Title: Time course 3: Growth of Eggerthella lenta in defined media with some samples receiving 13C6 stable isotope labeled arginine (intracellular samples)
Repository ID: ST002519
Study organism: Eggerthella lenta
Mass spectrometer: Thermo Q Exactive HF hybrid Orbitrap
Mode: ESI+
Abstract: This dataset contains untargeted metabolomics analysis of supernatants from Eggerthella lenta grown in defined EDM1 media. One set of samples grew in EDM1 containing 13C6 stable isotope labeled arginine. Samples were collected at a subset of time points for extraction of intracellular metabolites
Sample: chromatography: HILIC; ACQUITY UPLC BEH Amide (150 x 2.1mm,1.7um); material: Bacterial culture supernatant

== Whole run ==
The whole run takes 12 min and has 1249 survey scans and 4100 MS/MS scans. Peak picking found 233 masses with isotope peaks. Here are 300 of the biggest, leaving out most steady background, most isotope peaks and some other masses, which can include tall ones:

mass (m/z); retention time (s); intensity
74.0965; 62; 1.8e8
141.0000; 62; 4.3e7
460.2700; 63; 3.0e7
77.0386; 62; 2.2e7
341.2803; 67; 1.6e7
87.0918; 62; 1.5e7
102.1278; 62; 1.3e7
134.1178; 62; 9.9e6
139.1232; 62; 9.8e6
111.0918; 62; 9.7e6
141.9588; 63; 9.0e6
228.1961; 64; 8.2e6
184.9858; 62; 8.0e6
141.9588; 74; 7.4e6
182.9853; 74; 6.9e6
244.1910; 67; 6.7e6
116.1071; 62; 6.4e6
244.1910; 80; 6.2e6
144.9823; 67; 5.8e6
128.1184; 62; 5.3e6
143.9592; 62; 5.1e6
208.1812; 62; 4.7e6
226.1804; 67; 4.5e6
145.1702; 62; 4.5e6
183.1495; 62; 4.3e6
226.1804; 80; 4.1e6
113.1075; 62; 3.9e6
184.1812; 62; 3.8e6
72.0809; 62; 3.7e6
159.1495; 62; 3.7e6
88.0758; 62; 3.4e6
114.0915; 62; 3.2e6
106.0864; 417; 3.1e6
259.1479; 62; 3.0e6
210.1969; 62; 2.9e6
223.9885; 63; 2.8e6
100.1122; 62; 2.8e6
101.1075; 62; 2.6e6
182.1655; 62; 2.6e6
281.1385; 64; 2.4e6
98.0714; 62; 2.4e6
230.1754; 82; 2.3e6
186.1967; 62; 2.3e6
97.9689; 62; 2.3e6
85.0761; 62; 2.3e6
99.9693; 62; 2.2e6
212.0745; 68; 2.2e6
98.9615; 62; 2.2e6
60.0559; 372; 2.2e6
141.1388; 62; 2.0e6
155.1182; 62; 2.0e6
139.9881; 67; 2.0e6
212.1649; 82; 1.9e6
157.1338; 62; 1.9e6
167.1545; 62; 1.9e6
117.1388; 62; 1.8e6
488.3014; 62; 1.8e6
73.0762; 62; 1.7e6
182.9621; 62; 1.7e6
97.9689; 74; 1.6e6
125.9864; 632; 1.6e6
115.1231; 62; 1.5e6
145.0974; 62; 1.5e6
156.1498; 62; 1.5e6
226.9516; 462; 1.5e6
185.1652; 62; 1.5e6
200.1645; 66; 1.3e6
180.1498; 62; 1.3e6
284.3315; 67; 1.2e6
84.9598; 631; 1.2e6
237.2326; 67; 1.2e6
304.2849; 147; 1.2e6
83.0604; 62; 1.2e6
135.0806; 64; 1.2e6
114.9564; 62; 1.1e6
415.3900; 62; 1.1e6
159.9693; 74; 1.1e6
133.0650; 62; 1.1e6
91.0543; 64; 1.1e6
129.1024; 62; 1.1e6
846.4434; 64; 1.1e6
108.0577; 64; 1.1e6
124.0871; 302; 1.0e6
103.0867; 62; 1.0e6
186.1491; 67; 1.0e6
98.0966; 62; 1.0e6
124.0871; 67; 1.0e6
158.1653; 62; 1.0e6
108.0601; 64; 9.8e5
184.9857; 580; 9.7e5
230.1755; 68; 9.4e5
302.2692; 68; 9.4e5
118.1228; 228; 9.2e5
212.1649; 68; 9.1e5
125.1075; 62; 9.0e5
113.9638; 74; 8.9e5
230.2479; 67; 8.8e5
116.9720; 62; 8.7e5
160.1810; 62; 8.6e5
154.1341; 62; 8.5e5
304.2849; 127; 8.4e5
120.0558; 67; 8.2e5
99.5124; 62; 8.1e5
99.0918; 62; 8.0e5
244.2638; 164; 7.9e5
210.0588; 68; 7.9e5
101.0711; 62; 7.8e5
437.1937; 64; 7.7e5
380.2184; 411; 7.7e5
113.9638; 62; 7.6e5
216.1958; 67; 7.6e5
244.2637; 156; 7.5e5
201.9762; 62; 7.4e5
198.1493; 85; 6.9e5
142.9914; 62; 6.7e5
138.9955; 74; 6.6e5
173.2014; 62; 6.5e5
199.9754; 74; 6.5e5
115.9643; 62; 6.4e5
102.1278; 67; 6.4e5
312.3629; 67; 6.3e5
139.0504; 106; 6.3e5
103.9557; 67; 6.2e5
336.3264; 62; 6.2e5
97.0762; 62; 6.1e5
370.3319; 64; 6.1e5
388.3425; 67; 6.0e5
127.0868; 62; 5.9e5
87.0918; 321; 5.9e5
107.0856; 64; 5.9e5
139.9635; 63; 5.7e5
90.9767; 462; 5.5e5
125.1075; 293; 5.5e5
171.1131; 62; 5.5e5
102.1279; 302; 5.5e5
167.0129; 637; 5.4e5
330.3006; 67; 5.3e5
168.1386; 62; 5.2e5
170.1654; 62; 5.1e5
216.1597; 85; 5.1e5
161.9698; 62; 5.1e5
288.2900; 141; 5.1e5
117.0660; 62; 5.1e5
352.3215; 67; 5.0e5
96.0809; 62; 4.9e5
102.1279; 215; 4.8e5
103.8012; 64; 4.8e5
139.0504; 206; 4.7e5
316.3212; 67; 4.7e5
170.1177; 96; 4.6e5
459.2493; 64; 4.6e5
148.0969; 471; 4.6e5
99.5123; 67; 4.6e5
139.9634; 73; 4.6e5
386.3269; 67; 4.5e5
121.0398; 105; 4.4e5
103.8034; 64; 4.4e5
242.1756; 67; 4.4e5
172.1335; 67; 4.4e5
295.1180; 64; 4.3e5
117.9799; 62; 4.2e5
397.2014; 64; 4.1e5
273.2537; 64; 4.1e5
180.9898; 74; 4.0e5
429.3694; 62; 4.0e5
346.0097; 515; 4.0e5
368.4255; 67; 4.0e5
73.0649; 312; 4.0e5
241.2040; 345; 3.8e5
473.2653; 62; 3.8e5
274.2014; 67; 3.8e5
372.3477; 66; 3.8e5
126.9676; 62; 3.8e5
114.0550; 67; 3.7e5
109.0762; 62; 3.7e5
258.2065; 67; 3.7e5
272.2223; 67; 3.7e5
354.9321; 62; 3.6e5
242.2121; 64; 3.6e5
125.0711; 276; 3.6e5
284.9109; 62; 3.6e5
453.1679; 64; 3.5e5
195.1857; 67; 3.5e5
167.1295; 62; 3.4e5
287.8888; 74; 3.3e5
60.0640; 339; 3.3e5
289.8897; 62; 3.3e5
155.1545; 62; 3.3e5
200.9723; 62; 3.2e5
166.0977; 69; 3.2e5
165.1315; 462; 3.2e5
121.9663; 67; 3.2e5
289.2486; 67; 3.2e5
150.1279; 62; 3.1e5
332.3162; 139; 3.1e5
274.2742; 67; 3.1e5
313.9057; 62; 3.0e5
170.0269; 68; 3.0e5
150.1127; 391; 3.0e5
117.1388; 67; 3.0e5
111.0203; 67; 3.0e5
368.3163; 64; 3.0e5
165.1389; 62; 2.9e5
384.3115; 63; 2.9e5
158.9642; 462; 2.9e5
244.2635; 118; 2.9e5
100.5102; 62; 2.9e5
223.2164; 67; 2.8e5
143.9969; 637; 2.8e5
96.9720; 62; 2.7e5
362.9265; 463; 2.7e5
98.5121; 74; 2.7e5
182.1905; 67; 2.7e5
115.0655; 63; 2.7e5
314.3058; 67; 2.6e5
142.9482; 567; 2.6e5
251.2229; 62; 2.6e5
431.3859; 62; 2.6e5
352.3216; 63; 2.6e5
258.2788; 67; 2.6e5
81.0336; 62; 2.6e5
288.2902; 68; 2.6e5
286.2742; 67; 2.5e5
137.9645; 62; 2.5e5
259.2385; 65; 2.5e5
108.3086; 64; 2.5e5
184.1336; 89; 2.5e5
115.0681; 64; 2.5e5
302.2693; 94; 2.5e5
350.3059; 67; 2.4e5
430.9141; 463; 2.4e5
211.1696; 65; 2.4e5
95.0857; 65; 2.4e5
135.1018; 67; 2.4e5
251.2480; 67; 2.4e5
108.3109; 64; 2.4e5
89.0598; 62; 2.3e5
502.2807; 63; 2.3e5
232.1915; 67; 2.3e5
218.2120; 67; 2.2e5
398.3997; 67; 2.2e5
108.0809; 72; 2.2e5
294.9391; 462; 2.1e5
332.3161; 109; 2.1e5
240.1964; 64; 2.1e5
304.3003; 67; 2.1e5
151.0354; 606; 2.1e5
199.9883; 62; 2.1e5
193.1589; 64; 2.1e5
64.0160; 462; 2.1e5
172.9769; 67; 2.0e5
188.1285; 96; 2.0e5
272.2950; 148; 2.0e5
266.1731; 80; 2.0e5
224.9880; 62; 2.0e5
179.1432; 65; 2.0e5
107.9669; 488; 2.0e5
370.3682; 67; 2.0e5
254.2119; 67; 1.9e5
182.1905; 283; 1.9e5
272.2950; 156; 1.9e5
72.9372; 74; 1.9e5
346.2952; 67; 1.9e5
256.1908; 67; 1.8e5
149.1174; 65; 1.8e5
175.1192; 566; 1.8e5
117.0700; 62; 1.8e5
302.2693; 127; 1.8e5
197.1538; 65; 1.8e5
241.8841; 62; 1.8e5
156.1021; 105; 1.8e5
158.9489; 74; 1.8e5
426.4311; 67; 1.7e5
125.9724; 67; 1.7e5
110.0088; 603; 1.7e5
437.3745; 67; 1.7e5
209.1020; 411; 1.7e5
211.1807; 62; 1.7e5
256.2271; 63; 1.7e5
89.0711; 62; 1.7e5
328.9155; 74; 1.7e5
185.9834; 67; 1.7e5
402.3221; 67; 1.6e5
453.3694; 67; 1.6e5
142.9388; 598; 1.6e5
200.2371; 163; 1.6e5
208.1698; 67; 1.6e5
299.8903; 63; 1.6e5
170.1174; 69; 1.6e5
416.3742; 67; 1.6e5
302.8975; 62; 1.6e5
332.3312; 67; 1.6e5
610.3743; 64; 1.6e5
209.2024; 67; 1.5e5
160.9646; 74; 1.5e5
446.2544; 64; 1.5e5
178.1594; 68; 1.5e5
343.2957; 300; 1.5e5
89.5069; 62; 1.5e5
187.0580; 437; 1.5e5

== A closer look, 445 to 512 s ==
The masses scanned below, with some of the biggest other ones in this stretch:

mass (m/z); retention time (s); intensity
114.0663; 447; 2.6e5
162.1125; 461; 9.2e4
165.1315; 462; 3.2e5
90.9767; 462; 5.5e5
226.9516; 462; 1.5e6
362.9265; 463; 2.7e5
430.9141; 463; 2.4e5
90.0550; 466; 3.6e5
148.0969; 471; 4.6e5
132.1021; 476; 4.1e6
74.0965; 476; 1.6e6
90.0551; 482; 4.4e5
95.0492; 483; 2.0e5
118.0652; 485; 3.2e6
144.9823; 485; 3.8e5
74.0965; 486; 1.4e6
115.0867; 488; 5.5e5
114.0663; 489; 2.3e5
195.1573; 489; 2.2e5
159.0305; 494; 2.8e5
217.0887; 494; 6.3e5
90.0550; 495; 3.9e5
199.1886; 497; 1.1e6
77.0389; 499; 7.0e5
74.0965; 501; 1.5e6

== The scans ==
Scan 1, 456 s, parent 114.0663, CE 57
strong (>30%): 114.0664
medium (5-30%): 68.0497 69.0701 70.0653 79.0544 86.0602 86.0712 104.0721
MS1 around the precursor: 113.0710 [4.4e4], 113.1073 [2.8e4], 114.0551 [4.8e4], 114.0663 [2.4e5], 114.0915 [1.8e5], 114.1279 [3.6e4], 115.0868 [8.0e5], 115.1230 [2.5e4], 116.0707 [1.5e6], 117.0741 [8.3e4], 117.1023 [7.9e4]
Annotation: Ion C4H8N3O+, likely [M+H]+ of C4H7N3O; structure open. The spectrum may be mixed.

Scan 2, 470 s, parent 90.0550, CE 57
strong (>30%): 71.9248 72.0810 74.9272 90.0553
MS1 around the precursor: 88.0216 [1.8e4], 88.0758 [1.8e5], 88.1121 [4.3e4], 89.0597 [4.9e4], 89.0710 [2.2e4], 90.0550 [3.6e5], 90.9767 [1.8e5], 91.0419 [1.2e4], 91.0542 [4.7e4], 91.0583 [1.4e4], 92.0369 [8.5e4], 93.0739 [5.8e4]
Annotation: Composition C3H8NO2+; not identified further. This scan alone may not settle the call. Some main peaks are unassigned, so the spectrum may be mixed.

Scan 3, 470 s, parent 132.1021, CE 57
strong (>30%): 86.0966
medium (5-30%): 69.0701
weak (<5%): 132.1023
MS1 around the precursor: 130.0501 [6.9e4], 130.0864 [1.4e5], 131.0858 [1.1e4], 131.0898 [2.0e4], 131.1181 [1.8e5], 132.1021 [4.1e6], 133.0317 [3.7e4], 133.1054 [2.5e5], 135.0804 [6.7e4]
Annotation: [M+H]+ of C6H13NO2; a weak lead is Isoleucine, CCC(C)C(N)C(=O)O or something close to it. Confidence 0.53.
Annotated peaks: m/z 69.0701 C5H9+ loss of CH5NO2; m/z 86.0966 C5H12N+ loss of CH2O2; m/z 132.1023 C6H14NO2+ precursor

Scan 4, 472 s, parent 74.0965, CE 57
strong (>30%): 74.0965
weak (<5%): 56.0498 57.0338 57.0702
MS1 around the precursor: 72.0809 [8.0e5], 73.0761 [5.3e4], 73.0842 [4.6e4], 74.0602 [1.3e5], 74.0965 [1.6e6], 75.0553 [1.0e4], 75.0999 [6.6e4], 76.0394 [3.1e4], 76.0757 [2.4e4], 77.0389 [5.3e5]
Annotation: Best ion formula, uncertain: C4H12N+.

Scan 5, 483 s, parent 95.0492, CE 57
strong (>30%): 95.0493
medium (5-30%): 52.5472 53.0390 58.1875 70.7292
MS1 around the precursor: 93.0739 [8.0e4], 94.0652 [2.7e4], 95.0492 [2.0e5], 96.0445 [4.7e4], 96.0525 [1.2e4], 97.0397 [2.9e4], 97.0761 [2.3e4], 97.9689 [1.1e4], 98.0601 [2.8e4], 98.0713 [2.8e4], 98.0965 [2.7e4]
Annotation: Composition C6H7O+; not identified further. May be an in-source fragment.

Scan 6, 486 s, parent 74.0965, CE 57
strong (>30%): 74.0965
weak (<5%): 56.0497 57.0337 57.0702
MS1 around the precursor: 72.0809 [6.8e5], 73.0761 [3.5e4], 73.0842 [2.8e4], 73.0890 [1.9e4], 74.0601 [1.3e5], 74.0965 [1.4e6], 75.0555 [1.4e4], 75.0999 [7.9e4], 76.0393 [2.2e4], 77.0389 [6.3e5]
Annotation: Best ion formula, uncertain: C4H12N+.

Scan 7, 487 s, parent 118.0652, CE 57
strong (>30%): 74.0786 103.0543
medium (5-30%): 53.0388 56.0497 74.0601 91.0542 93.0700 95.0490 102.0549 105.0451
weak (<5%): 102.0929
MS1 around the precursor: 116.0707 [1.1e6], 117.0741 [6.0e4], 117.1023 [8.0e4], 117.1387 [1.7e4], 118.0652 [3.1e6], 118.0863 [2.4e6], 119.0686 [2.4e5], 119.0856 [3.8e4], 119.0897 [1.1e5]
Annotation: Composition C8H8N+; not identified further. This scan alone may not settle the call.

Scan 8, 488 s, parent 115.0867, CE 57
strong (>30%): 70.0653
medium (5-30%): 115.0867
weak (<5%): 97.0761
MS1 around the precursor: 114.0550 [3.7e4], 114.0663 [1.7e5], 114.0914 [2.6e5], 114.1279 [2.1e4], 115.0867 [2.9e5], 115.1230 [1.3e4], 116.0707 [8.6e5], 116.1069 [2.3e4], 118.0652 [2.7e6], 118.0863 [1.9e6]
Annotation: Composition C5H11N2O+; not identified further. Confidence 1.00.
Annotated peaks: m/z 70.0653 C4H8N+ loss of CH3NO; m/z 97.0761 C5H9N2+ loss of H2O; m/z 115.0867 C5H11N2O+ precursor

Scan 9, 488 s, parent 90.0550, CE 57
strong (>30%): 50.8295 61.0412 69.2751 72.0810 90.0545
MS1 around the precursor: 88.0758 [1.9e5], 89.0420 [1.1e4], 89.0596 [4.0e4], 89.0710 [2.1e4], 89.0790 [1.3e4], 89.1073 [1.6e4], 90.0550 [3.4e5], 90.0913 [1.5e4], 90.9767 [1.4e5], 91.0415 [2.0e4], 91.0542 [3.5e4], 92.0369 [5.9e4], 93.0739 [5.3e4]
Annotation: Composition C3H8NO2+; not identified further. This scan alone may not settle the call. Some main peaks are unassigned, so the spectrum may be mixed.

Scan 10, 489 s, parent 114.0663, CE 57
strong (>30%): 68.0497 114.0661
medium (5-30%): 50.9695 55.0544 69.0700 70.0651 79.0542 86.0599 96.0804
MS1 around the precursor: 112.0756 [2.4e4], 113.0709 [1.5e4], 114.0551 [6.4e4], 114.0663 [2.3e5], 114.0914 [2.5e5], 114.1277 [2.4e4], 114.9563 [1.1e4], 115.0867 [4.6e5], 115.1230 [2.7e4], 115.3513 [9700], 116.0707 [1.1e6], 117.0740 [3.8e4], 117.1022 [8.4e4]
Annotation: Ion C4H8N3O+, likely [M+H]+ of C4H7N3O; structure open. The spectrum may be mixed.

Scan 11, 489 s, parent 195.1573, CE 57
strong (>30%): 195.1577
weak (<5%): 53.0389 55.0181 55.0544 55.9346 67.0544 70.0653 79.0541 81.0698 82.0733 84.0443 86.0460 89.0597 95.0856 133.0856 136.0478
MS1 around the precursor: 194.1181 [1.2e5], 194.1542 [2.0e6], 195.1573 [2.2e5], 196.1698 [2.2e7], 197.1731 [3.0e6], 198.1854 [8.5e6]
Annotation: Ion C12H20NO+, likely [M+H]+ of C12H19NO; structure open. What was isolated is the M+1 isotope of that ion. Confidence 0.80.

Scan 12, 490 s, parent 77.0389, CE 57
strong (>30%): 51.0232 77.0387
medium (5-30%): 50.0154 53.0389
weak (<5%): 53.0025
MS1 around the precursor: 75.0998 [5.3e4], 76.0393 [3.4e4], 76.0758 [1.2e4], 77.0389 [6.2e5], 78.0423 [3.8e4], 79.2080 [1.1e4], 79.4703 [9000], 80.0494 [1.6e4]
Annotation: Composition C6H5+; not identified further. May be an in-source fragment. Confidence 0.91.
Annotated peaks: m/z 50.0154 C4H2+•; m/z 51.0232 C4H3+ loss of C2H2; m/z 77.0387 C6H5+ precursor

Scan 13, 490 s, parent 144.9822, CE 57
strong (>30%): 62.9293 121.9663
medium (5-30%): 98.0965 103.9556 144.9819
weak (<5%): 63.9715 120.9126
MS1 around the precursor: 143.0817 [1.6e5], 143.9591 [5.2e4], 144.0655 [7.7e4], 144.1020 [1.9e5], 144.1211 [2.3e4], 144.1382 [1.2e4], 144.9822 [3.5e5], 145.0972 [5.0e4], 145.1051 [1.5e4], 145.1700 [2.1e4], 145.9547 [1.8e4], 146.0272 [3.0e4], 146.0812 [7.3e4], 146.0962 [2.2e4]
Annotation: Likely inorganic or metal-containing ion. Confidence 0.80.

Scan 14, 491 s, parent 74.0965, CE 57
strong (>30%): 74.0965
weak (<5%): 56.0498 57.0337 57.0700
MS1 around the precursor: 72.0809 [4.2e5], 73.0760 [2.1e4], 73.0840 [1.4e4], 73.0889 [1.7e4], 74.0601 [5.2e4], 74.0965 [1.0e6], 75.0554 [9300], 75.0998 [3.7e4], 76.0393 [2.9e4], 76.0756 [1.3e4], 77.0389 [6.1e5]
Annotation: Best ion formula, uncertain: C4H12N+.

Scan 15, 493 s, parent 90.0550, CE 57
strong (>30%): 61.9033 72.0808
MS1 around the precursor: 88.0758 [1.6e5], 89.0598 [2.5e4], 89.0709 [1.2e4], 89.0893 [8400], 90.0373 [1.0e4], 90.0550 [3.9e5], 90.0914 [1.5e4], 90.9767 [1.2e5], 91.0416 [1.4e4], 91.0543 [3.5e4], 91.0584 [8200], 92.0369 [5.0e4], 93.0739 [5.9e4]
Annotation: Best ion formula, uncertain: C3H8NO2+. Some main peaks are unassigned, so the spectrum may be mixed.

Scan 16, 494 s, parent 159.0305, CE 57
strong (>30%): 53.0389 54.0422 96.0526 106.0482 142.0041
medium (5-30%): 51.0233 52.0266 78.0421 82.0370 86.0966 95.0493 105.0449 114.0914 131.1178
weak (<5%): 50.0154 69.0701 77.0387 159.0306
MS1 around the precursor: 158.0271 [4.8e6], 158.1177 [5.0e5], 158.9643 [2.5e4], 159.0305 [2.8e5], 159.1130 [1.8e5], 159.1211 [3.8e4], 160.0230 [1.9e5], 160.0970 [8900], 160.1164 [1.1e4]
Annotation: Composition C6H8NO2S+; not identified further. What was isolated is the M+1 isotope of that ion.

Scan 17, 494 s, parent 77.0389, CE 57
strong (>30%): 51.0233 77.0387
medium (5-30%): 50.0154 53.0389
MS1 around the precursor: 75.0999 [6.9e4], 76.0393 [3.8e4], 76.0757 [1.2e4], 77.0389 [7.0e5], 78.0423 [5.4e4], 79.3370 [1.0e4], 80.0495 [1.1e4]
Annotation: Best ion formula, uncertain: C6H5+. May be an in-source fragment. Confidence 0.67.
Annotated peaks: m/z 50.0154 C4H2+•; m/z 51.0233 C4H3+ loss of C2H2; m/z 77.0387 C6H5+ precursor

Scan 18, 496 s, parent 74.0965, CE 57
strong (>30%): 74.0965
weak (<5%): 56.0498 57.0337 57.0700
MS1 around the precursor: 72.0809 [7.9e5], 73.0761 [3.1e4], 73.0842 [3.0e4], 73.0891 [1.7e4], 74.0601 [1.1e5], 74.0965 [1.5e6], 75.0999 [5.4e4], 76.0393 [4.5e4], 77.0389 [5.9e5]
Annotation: Best ion formula, uncertain: C4H12N+.

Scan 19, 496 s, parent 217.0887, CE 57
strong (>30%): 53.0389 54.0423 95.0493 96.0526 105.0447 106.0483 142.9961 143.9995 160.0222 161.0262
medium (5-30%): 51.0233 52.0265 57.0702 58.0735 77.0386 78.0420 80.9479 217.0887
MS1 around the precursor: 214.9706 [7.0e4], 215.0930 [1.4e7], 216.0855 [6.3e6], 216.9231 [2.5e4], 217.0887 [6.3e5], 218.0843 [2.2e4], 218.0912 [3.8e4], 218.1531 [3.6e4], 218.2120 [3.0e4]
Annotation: Likely magnesium adduct ion: MgC4H16N3O4Na+. Confidence 0.55.

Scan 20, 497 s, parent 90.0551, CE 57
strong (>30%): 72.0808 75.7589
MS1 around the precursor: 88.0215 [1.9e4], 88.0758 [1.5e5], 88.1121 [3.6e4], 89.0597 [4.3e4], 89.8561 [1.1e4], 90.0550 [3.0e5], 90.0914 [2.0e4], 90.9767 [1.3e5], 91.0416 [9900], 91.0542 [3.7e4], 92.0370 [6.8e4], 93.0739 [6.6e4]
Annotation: Composition C3H8NO2+; not identified further. This scan alone may not settle the call. Some main peaks are unassigned, so the spectrum may be mixed.

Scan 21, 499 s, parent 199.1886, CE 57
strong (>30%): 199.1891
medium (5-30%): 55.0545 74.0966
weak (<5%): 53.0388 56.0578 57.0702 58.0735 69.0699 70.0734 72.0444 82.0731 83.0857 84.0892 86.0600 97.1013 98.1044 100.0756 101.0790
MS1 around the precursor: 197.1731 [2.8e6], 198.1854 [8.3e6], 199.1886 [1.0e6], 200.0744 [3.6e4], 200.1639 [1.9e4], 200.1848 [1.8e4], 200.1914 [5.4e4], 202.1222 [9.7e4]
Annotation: Low-mass fragments fit 74.0966 C4H12N+.

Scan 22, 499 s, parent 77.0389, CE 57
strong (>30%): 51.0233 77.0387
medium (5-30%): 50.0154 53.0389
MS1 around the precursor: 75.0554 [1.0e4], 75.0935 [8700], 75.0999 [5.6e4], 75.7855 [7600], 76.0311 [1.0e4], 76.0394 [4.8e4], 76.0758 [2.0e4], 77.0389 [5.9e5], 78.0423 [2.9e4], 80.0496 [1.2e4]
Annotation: Best ion formula, uncertain: C6H5+. May be an in-source fragment. Confidence 0.67.
Annotated peaks: m/z 50.0154 C4H2+•; m/z 51.0233 C4H3+ loss of C2H2; m/z 77.0387 C6H5+ precursor

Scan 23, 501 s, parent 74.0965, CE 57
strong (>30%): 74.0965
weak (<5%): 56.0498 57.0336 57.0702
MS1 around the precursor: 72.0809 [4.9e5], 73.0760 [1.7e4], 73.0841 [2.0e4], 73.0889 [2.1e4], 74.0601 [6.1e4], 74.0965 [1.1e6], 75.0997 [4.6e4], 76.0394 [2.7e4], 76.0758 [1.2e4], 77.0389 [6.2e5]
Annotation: Best ion formula, uncertain: C4H12N+.

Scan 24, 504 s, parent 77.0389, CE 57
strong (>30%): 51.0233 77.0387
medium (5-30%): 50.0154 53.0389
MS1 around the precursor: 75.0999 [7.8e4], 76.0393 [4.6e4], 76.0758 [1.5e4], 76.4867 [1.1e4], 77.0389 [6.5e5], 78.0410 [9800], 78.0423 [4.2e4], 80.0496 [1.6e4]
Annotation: Composition C6H5+; not identified further. May be an in-source fragment. Confidence 0.91.
Annotated peaks: m/z 50.0154 C4H2+•; m/z 51.0233 C4H3+ loss of C2H2; m/z 77.0387 C6H5+ precursor

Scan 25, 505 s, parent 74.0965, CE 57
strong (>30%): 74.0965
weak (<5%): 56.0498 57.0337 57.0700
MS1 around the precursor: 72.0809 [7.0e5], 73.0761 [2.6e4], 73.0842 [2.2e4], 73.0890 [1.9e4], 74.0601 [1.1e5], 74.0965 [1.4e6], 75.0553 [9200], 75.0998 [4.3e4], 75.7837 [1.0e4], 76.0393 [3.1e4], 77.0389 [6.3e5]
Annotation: Best ion formula, uncertain: C4H12N+.

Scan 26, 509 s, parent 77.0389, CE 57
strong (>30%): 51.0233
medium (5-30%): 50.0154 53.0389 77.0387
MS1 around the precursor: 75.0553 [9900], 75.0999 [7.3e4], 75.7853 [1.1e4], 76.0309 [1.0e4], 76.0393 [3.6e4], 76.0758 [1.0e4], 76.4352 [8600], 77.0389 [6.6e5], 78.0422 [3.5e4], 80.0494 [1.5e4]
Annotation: Composition C6H5+; not identified further. May be an in-source fragment. Confidence 0.91.
Annotated peaks: m/z 50.0154 C4H2+•; m/z 51.0233 C4H3+ loss of C2H2; m/z 77.0387 C6H5+ precursor

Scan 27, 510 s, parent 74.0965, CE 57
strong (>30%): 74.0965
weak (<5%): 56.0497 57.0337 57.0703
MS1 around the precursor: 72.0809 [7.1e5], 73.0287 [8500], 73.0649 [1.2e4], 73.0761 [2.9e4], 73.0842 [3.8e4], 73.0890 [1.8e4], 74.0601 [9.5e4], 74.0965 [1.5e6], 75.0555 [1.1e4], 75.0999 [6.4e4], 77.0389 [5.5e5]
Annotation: Best ion formula, uncertain: C4H12N+.

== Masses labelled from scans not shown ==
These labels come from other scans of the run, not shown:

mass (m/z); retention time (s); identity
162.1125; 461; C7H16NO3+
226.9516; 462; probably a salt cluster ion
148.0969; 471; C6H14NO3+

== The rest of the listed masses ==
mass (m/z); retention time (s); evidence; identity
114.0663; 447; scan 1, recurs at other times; probably C4H7N3O [M+H]+ (the spectrum may be mixed) (perhaps background, or a peak's tail)
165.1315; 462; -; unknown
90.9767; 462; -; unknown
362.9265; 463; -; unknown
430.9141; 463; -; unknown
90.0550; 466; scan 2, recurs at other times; probably C3H8NO2+ (the spectrum may be mixed) (perhaps background, or a peak's tail)
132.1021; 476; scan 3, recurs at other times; tentatively Isoleucine or an isomer, C6H13NO2 [M+H]+ (perhaps background, or a peak's tail)
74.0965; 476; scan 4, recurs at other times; tentatively C4H12N+ (perhaps background, or a peak's tail)
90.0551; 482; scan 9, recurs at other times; probably C3H8NO2+ (the spectrum may be mixed) (perhaps background, or a peak's tail)
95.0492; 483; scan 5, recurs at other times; probably C6H7O+ (perhaps background, or a peak's tail)
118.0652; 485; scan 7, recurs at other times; probably C8H8N+ (perhaps background, or a peak's tail)
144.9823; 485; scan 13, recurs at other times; probably an inorganic or metal-containing ion (perhaps background, or a peak's tail)
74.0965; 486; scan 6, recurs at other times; tentatively C4H12N+ (perhaps background, or a peak's tail)
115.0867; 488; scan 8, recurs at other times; C5H11N2O+ (perhaps background, or a peak's tail)
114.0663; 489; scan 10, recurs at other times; probably C4H7N3O [M+H]+ (the spectrum may be mixed) (perhaps background, or a peak's tail)
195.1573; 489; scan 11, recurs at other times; perhaps an isotope peak of C12H20NO+ (perhaps background, or a peak's tail)
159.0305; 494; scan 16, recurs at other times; perhaps an isotope peak of C6H8NO2S+ (perhaps background, or a peak's tail)
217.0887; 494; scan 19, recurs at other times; probably a magnesium adduct ion (perhaps background, or a peak's tail)
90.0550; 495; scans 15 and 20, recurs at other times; tentatively C3H8NO2+ (the spectrum may be mixed) (perhaps background, or a peak's tail)
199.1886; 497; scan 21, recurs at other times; unknown (perhaps background, or a peak's tail)
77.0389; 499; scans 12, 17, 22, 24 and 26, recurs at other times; C6H5+ (perhaps background, or a peak's tail)
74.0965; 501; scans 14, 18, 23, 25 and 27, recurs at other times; tentatively C4H12N+ (perhaps background, or a peak's tail)